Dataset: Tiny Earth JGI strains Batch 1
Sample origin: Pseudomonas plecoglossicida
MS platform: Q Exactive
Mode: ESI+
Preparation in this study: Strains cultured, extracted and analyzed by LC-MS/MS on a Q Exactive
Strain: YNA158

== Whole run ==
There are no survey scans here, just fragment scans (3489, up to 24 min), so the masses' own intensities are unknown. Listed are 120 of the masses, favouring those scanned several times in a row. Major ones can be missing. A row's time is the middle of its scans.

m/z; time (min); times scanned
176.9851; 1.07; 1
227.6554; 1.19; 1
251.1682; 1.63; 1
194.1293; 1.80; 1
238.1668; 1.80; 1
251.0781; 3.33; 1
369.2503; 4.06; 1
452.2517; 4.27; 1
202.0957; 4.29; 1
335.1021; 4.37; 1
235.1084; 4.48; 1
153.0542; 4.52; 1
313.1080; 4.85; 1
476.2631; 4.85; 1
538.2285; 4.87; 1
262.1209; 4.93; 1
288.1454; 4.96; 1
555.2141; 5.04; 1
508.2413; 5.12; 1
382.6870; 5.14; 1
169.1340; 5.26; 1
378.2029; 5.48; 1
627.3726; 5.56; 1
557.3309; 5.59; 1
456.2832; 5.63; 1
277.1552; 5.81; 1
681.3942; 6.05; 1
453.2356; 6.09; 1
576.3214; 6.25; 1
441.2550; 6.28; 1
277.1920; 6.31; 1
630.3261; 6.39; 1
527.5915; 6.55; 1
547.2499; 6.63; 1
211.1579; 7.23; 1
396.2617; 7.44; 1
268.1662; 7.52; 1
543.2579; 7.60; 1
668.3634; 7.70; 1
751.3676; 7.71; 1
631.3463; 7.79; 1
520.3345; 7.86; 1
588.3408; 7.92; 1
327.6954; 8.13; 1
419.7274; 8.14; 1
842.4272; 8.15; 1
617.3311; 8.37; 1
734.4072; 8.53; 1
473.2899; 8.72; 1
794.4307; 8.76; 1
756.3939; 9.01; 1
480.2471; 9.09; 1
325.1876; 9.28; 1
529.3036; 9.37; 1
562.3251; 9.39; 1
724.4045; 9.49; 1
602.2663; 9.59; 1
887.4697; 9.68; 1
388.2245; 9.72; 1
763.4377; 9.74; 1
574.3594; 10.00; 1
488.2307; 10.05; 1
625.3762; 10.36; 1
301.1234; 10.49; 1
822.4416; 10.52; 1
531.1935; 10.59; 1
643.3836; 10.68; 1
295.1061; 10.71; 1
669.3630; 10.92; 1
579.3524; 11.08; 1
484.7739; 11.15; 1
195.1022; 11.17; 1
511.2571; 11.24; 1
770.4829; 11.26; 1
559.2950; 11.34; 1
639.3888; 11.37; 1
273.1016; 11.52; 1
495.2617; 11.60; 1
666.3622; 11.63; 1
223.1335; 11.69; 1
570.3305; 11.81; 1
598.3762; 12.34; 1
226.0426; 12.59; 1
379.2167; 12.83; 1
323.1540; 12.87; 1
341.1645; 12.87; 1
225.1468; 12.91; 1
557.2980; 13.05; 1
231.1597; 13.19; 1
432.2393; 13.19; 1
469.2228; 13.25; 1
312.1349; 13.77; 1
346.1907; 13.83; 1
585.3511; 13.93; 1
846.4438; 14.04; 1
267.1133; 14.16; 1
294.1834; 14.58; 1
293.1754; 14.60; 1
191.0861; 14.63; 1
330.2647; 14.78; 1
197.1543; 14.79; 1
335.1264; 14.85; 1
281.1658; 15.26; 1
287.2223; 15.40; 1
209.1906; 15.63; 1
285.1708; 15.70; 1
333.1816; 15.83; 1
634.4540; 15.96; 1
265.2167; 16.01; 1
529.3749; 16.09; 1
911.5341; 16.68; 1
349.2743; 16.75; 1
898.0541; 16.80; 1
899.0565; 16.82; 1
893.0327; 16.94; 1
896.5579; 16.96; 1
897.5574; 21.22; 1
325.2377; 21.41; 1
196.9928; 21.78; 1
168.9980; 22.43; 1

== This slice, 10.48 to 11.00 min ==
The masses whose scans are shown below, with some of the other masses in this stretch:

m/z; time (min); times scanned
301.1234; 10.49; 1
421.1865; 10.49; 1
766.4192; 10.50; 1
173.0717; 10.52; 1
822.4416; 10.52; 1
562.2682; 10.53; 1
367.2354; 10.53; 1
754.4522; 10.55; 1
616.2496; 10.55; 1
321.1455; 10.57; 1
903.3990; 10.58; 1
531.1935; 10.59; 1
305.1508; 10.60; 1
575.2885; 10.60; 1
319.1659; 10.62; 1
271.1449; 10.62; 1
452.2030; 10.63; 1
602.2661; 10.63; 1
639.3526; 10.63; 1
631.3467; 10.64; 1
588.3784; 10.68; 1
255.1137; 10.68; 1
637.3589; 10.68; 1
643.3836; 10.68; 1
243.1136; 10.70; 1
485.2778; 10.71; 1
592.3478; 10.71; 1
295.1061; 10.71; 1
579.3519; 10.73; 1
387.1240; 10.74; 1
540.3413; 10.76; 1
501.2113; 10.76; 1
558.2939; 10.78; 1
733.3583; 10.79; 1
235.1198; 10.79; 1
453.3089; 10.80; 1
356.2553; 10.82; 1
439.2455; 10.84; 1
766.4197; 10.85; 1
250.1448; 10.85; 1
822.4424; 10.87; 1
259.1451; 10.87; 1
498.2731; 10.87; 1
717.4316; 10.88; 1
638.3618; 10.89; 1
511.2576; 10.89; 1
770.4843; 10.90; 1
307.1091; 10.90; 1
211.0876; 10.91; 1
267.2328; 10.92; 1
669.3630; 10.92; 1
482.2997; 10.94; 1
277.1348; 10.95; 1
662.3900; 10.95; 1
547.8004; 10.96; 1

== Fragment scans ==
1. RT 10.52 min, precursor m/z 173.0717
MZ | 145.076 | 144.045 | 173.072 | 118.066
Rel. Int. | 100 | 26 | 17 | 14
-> Composition C10H9N2O+; not identified further. (p = 0.98).
Assigned peaks:
  173.072 precursor
  145.076 C9H9N2+ loss of CO
  144.045 C9H6NO+ loss of CH3N
  118.066 C8H8N+ loss of C2HNO

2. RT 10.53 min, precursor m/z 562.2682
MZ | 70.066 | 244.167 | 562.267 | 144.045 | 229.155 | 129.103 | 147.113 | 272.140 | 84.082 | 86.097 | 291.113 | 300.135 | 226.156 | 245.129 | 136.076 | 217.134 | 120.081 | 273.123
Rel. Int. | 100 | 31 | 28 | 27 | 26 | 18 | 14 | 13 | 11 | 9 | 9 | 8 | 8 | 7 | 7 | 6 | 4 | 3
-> Small ions: 147.113 C6H15N2O2+, 136.076 C8H10NO+, 129.103 C6H13N2O+. No confident formula. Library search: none.

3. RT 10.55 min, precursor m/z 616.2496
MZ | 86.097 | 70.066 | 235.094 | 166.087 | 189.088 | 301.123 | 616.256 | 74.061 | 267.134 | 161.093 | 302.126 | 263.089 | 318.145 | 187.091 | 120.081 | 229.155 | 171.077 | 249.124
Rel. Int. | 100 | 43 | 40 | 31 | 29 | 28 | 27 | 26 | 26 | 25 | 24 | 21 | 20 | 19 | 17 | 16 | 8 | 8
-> Small ions: 171.077 C7H11N2O3+, 161.093 C6H13N2O3+, 120.081 C8H10N+, 86.097 C5H12N+. No confident formula. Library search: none.

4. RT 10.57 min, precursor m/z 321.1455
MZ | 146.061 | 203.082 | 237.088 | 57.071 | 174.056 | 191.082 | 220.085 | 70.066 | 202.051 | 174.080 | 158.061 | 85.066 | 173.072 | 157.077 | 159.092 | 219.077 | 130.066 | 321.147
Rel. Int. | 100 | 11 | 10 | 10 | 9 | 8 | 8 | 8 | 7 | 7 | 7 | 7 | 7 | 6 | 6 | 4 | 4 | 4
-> C16H21N2O5+; most likely C16H20N2O5 as [M+H]+. No structure assigned. (p = 0.82).
Assigned peaks:
  321.147 precursor
  237.088 C11H13N2O4+ loss of C5H8O
  219.077 C11H11N2O3+ loss of C5H10O2
  203.082 C11H11N2O2+ loss of C5H10O3
  202.051 C11H8NO3+ loss of C5H13NO2
  191.082 C10H11N2O2+ loss of C6H10O3
  174.056 C10H8NO2+ loss of C6H13NO3
  173.072 C10H9N2O+ loss of C6H12O4
  159.092 C10H11N2+ loss of C6H10O5
  158.061 C10H8NO+ loss of C6H13NO4
  157.077 C10H9N2+ loss of C6H12O5
  146.061 C9H8NO+ loss of C7H13NO4
  85.066 C5H9O+
  70.066 C4H8N+
  57.071 C4H9+

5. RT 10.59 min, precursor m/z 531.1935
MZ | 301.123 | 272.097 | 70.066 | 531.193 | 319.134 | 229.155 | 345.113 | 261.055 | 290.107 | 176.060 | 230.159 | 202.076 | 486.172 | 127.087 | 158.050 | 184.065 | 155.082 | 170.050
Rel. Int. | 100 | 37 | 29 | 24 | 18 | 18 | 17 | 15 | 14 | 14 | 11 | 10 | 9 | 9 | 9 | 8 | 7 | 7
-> Small ions: 155.082 C7H11N2O2+, 127.087 C6H11N2O+. No confident formula. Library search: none.

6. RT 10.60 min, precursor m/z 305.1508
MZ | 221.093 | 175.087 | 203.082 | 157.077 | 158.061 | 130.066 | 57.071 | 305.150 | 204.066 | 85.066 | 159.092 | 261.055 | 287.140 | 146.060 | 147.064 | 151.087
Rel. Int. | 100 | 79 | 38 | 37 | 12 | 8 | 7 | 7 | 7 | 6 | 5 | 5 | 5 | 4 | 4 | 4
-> C16H21N2O4+; most likely C16H20N2O4 as [M+H]+. No structure assigned. (p = 0.90).
Assigned peaks:
  305.150 precursor
  287.140 C16H19N2O3+ loss of H2O
  221.093 C11H13N2O3+ loss of C5H8O
  204.066 C11H10NO3+ loss of C5H11NO
  203.082 C11H11N2O2+ loss of C5H10O2
  175.087 C10H11N2O+ loss of C6H10O3
  159.092 C10H11N2+ loss of C6H10O4
  158.061 C10H8NO+ loss of C6H13NO3
  157.077 C10H9N2+ loss of C6H12O4
  151.087 C8H11N2O+ loss of C8H10O3
  146.060 C9H8NO+ loss of C7H13NO3
  130.066 C9H8N+ loss of C7H13NO4
  85.066 C5H9O+
  57.071 C4H9+

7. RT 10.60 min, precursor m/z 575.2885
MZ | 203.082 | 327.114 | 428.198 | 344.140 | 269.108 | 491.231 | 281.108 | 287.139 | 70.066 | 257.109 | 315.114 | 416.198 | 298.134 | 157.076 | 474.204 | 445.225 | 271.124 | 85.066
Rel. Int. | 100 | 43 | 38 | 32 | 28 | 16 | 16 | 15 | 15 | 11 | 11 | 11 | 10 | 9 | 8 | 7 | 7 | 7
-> Small ions: 157.076 C10H9N2+. Formula candidates: C32H39N4O6+ 0.21. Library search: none.

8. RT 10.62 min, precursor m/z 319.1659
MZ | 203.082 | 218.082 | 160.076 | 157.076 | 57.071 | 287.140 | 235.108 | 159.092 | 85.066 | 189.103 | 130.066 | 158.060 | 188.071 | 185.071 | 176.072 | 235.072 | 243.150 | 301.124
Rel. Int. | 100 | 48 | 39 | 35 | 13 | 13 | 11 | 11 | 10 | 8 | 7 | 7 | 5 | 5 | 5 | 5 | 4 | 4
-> C17H23N2O4+; most likely C17H22N2O4 as [M+H]+. No structure assigned. (p = 0.86).
Assigned peaks:
  287.140 C16H19N2O3+ loss of CH4O
  235.108 C12H15N2O3+ loss of C5H8O
  235.072 C11H11N2O4+ loss of C6H12
  218.082 C12H12NO3+ loss of C5H11NO
  203.082 C11H11N2O2+ loss of C6H12O2
  189.103 C11H13N2O+ loss of C6H10O3
  188.071 C11H10NO2+ loss of C6H13NO2
  185.071 C11H9N2O+ loss of C6H14O3
  176.072 C10H10NO2+ loss of C7H13NO2
  160.076 C10H10NO+ loss of C7H13NO3
  159.092 C10H11N2+ loss of C7H12O4
  158.060 C10H8NO+ loss of C7H15NO3
  157.076 C10H9N2+ loss of C7H14O4
  130.066 C9H8N+ loss of C8H15NO4
  85.066 C5H9O+
  57.071 C4H9+

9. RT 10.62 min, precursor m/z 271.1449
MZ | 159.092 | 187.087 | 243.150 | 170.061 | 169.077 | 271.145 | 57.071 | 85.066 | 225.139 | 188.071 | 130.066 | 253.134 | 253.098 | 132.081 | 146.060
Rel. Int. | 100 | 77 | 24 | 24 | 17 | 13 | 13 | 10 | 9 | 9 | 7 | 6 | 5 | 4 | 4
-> Composition C16H19N2O2+; not identified further. (p = 1.00). Class: Carboxylic acids and derivatives.
Assigned peaks:
  271.145 precursor
  253.134 C16H17N2O+ loss of H2O
  243.150 C15H19N2O+ loss of CO
  225.139 C15H17N2+ loss of CH2O2
  188.071 C11H10NO2+ loss of C5H9N
  187.087 C11H11N2O+ loss of C5H8O
  170.061 C11H8NO+ loss of C5H11NO
  169.077 C11H9N2+ loss of C5H10O2
  159.092 C10H11N2+ loss of C6H8O2
  132.081 C9H10N+ loss of C7H9NO2
  130.066 C9H8N+ loss of C7H11NO2
  85.066 C5H9O+ loss of C11H10N2O
  57.071 C4H9+

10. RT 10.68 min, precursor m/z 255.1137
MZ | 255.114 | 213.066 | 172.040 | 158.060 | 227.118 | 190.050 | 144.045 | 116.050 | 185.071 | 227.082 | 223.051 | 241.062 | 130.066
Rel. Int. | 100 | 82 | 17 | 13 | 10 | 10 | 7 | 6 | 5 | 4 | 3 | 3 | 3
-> Tentative composition C15H15N2O2+. (p = 0.88).
Assigned peaks:
  255.114 precursor
  227.118 C14H15N2O+ loss of CO
  227.082 C13H11N2O2+ loss of C2H4
  213.066 C12H9N2O2+ loss of C3H6
  185.071 C11H9N2O+ loss of C4H6O
  172.040 C10H6NO2+ loss of C5H9N
  158.060 C10H8NO+ loss of C5H7NO
  144.045 C9H6NO+ loss of C6H9NO
  116.050 C8H6N+ loss of C7H9NO2

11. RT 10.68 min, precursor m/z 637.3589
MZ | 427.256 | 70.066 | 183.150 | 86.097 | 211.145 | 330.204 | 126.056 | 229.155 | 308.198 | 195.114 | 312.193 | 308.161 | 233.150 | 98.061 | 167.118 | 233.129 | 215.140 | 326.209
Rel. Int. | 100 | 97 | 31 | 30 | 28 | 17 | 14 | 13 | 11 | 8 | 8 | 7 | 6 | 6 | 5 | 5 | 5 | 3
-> C30H49N6O9+; most likely C30H48N6O9 as [M+H]+. No structure assigned. (p = 0.93). Class: Polypeptides.
Structure candidates for C30H48N6O9 [M+H]+, most likely first:
  0.07 CCC(C)C(NC(=O)C1CCCN1C(=O)C1CCCN1C(=O)C(NC(=O)C1CCC(=O)N1)C(C)C)C(=O)NC(C(=O)O)C(C)O (in silico)
  0.07 CC(C)CC(NC(=O)C1CCCN1C(=O)C1CCCN1C(=O)C(NC(=O)C1CCC(=O)N1)C(C)C)C(=O)NC(C(=O)O)C(C)O (in silico)
  0.86 none of these
Assigned peaks:
  427.256 C20H35N4O6+
  330.204 C15H28N3O5+
  312.193 C15H26N3O4+
  308.198 C16H26N3O3+
  308.161 C15H22N3O4+
  233.150 C10H21N2O4+
  233.129 C13H17N2O2+
  229.155 C11H21N2O3+
  215.140 C10H19N2O3+
  211.145 C11H19N2O2+
  195.114 C10H15N2O2+
  183.150 C10H19N2O+
  167.118 C9H15N2O+
  126.056 C6H8NO2+
  98.061 C5H8NO+
  86.097 C5H12N+
  70.066 C4H8N+

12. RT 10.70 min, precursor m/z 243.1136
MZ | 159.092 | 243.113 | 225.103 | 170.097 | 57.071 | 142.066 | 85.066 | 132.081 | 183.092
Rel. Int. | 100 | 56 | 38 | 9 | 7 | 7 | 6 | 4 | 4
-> Composition C14H15N2O2+; not identified further. (p = 0.99). Class: Indoles and derivatives.
Assigned peaks:
  243.113 precursor
  225.103 C14H13N2O+ loss of H2O
  170.097 C12H12N+ loss of C2H3NO2
  159.092 C10H11N2+ loss of C4H4O2
  142.066 C10H8N+ loss of C4H7NO2
  85.066 C5H9O+ loss of C9H6N2O
  57.071 C4H9+ loss of C10H6N2O2

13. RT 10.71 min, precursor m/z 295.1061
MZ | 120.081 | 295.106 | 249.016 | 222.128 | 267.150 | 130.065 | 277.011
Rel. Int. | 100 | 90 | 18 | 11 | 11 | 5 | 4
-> Tentative composition C12H20KN2O4+. Another ion of the same compound would help confirm this. (p = 0.65).
Assigned peaks:
  295.106 precursor
  130.065 C9H8N+
  120.081 C8H10N+ loss of C4H10KNO4

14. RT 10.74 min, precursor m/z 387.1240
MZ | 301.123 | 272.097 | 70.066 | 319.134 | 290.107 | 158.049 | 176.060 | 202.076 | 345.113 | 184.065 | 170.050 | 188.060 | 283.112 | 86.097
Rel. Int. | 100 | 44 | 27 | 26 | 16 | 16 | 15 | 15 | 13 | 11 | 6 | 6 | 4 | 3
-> Precursor loses C2H2O to 345.113, C3H2O3 to 301.123. Formula candidates: C16H21ClFN4O4+ 0.72. Top candidate: [M+H]+ of C16H20ClFN4O4. Assuming C16H21ClFN4O4+: assigned ions: 345.113 C14H19ClFN4O3+, 170.050 C4H10ClFN3O+, 70.066 C4H8N+. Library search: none.

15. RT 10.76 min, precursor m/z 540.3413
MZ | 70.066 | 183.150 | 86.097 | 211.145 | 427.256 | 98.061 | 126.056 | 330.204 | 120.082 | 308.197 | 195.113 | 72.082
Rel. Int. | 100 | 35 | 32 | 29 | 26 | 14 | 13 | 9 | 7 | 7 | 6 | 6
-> [M+H]+ of C26H45N5O7; a weak lead is CCC(C)C(N)C(=O)N1CCCC1C(=O)N1CCCC1C(=O)NC(CC(C)C)C(=O)NC(C(=O)O)C(C)O or something close to it. (p = 0.52). Class: Polypeptides.
Structure candidates for C26H45N5O7 [M+H]+, most likely first:
  0.28 CCC(C)C(N)C(=O)N1CCCC1C(=O)N1CCCC1C(=O)NC(CC(C)C)C(=O)NC(C(=O)O)C(C)O
  0.03 CCC(C)C(N)C(=O)N1CCCC1C(=O)N1CCCC1C(=O)NC(C(=O)NC(C(=O)O)C(C)O)C(C)CC (in silico)
  0.03 CC(C)CC(N)C(=O)N1CCCC1C(=O)N1CCCC1C(=O)NC(CC(C)C)C(=O)NC(C(=O)O)C(C)O (in silico)
  0.66 none of these
Assigned peaks:
  427.256 C20H35N4O6+ loss of C6H11NO
  330.204 C15H28N3O5+
  308.197 C16H26N3O3+
  211.145 C11H19N2O2+
  195.113 C10H15N2O2+
  183.150 C10H19N2O+
  126.056 C6H8NO2+
  120.082 C8H10N+
  98.061 C5H8NO+
  86.097 C5H12N+
  72.082 C4H10N+
  70.066 C4H8N+

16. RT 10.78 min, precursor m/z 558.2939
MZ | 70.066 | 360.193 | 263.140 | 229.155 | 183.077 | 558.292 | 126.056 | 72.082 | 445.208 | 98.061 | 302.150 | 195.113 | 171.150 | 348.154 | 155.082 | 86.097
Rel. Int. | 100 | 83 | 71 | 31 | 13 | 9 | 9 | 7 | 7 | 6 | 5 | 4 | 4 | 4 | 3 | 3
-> C28H40N5O7+; most likely C28H39N5O7 as [M+H]+. No structure assigned. (p = 0.98).
Assigned peaks:
  558.292 precursor
  360.193 C19H26N3O4+ loss of C9H14N2O3
  302.150 C16H20N3O3+
  263.140 C14H19N2O3+
  229.155 C11H21N2O3+
  195.113 C10H15N2O2+
  183.077 C8H11N2O3+
  126.056 C6H8NO2+
  98.061 C5H8NO+
  72.082 C4H10N+
  70.066 C4H8N+

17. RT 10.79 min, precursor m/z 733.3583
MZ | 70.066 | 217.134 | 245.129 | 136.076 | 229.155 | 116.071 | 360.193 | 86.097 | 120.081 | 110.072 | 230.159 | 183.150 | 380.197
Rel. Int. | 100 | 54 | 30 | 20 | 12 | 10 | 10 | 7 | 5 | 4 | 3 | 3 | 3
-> Tentative composition C38H49N6O9+. (p = 0.79).
Assigned peaks:
  360.193 C19H26N3O4+
  245.129 C14H17N2O2+
  229.155 C11H21N2O3+
  217.134 C13H17N2O+
  136.076 C8H10NO+
  120.081 C8H10N+
  116.071 C5H10NO2+
  86.097 C5H12N+
  70.066 C4H8N+

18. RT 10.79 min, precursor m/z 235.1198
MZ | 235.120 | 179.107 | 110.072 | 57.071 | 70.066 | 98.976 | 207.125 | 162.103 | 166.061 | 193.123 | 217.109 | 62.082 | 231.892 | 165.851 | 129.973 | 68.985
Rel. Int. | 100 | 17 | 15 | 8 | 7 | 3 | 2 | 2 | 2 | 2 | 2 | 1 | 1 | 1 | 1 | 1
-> Composition C11H15N4O2+; not identified further. (p = 1.00). Class: Carboxylic acids and derivatives.
Assigned peaks:
  235.120 precursor
  217.109 C11H13N4O+ loss of H2O
  207.125 C10H15N4O+ loss of CO
  166.061 C7H8N3O2+ loss of C4H7N
  162.103 C9H12N3+ loss of C2H3NO2
  110.072 C5H8N3+ loss of C6H7NO2
  70.066 C4H8N+ loss of C7H7N3O2
  57.071 C4H9+ loss of C7H6N4O2

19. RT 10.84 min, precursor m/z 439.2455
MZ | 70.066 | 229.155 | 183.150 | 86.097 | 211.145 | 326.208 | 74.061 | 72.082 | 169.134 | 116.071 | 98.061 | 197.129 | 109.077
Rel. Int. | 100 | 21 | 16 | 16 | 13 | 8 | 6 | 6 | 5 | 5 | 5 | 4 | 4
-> Small ions: 169.134 C9H17N2O+, 86.097 C5H12N+. No confident formula. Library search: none.

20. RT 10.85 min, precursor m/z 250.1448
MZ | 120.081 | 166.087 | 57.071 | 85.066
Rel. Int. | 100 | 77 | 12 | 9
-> Composition C14H20NO3+; not identified further. (p = 1.00). Class: Carboxylic acids and derivatives.
Assigned peaks:
  166.087 C9H12NO2+ loss of C5H8O
  120.081 C8H10N+ loss of C6H10O3
  85.066 C5H9O+ loss of C9H11NO2
  57.071 C4H9+ loss of C10H11NO3

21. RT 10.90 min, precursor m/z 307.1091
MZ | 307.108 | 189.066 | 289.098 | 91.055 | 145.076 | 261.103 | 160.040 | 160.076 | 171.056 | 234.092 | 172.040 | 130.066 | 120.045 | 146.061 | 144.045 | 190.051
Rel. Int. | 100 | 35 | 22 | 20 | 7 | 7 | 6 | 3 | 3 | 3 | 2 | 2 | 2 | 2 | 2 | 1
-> C18H15N2O3+; most likely C18H14N2O3 as [M+H]+. No structure assigned. (p = 0.83).
Structure candidates for C18H14N2O3 [M+H]+, most likely first:
  0.14 N-[3-(2,5-dioxopyrrol-1-yl)phenyl]-2-phenylacetamide, O=C(Cc1ccccc1)Nc1cccc(N2C(=O)C=CC2=O)c1
  0.86 none of these
Assigned peaks:
  307.108 precursor
  289.098 C18H13N2O2+ loss of H2O
  261.103 C17H13N2O+ loss of CH2O2
  234.092 C16H12NO+ loss of C2H3NO2
  190.051 C10H8NO3+ loss of C8H7N
  189.066 C10H9N2O2+ loss of C8H6O
  172.040 C10H6NO2+ loss of C8H9NO
  171.056 C10H7N2O+ loss of C8H8O2
  160.076 C10H10NO+ loss of C8H5NO2
  160.040 C9H6NO2+ loss of C9H9NO
  146.061 C9H8NO+ loss of C9H7NO2
  145.076 C9H9N2+ loss of C9H6O3
  144.045 C9H6NO+ loss of C9H9NO2
  130.066 C9H8N+ loss of C9H7NO3
  120.045 C7H6NO+ loss of C11H9NO2
  91.055 C7H7+

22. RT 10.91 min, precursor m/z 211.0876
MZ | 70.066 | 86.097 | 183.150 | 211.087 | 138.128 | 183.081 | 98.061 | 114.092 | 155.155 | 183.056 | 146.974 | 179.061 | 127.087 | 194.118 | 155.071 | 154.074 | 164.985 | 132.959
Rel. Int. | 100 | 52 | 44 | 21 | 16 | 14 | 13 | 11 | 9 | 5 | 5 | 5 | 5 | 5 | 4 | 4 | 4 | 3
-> Tentative composition C13H11N2O+. The call may need more than this one scan.

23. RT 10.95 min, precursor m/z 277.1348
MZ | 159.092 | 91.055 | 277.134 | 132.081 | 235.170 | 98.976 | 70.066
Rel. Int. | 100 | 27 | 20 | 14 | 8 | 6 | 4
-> Composition C18H17N2O+; not identified further. (p = 0.99).
Assigned peaks:
  277.134 precursor
  159.092 C10H11N2+ loss of C8H6O
  132.081 C9H10N+ loss of C9H7NO
  91.055 C7H7+ loss of C11H10N2O
  70.066 C4H8N+

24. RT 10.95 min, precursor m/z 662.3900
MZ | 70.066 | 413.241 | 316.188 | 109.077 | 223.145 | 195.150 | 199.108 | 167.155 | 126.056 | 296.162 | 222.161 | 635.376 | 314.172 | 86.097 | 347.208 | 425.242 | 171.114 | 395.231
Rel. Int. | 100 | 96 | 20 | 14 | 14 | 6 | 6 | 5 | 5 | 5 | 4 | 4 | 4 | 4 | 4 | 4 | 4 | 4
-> Small ions: 167.155 C10H19N2+, 126.056 C6H8NO2+, 109.077 C6H9N2+. No confident formula. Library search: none.

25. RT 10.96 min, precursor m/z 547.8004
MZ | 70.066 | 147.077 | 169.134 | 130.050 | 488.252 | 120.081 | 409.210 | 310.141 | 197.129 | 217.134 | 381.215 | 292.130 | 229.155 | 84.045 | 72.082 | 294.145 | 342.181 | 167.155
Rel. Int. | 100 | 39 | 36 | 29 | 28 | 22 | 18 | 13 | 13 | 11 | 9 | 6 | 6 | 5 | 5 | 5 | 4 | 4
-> Small ions: 169.134 C9H17N2O+, 147.077 C5H11N2O3+, 130.050 C5H8NO3+, 120.081 C8H10N+. No confident formula. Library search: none.

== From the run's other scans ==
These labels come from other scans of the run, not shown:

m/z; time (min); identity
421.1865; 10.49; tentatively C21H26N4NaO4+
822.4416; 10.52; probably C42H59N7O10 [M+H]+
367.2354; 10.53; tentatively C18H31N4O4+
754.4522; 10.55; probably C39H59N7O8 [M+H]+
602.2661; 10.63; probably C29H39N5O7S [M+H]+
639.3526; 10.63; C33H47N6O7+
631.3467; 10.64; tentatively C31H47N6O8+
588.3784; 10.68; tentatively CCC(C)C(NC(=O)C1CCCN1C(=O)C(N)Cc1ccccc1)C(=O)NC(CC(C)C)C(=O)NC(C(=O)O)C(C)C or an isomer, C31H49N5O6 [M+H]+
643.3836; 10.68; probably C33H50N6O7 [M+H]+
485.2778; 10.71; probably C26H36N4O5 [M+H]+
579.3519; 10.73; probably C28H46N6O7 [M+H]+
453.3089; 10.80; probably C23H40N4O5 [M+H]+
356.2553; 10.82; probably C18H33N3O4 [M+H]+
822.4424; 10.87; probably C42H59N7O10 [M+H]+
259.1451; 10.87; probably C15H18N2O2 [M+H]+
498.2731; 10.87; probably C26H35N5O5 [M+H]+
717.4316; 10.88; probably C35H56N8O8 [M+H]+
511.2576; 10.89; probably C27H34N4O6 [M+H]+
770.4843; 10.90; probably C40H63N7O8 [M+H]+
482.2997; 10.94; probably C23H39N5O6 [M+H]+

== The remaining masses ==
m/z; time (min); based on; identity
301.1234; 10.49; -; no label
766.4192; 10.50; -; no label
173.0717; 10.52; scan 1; C10H9N2O+
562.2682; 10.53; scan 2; no label
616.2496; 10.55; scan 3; no label
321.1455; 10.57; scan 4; probably C16H20N2O5 [M+H]+
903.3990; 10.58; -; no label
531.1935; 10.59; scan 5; no label
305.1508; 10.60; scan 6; probably C16H20N2O4 [M+H]+
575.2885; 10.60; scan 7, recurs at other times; no label (perhaps background, or a peak's tail)
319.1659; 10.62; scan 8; probably C17H22N2O4 [M+H]+
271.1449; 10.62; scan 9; C16H19N2O2+
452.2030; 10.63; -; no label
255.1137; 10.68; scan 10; tentatively C15H15N2O2+
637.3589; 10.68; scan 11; probably C30H48N6O9 [M+H]+
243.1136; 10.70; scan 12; C14H15N2O2+
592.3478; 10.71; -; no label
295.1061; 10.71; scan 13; tentatively C12H20KN2O4+
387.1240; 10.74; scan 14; no label
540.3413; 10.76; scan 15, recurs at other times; tentatively CCC(C)C(N)C(=O)N1CCCC1C(=O)N1CCCC1C(=O)NC(CC(C)C)C(=O)NC(C(=O)O)C(C)O or an isomer, C26H45N5O7 [M+H]+ (perhaps background, or a peak's tail)
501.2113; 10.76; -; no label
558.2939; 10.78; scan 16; probably C28H39N5O7 [M+H]+
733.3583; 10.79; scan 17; tentatively C38H49N6O9+
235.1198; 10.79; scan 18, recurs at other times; C11H15N4O2+ (perhaps background, or a peak's tail)
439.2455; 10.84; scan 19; no label
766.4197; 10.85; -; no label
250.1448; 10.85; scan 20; C14H20NO3+
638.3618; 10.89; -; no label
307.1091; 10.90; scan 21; probably C18H14N2O3 [M+H]+
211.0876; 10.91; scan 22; tentatively C13H11N2O+
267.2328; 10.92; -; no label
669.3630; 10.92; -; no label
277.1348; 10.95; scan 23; C18H17N2O+
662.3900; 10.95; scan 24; no label
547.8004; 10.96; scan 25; no label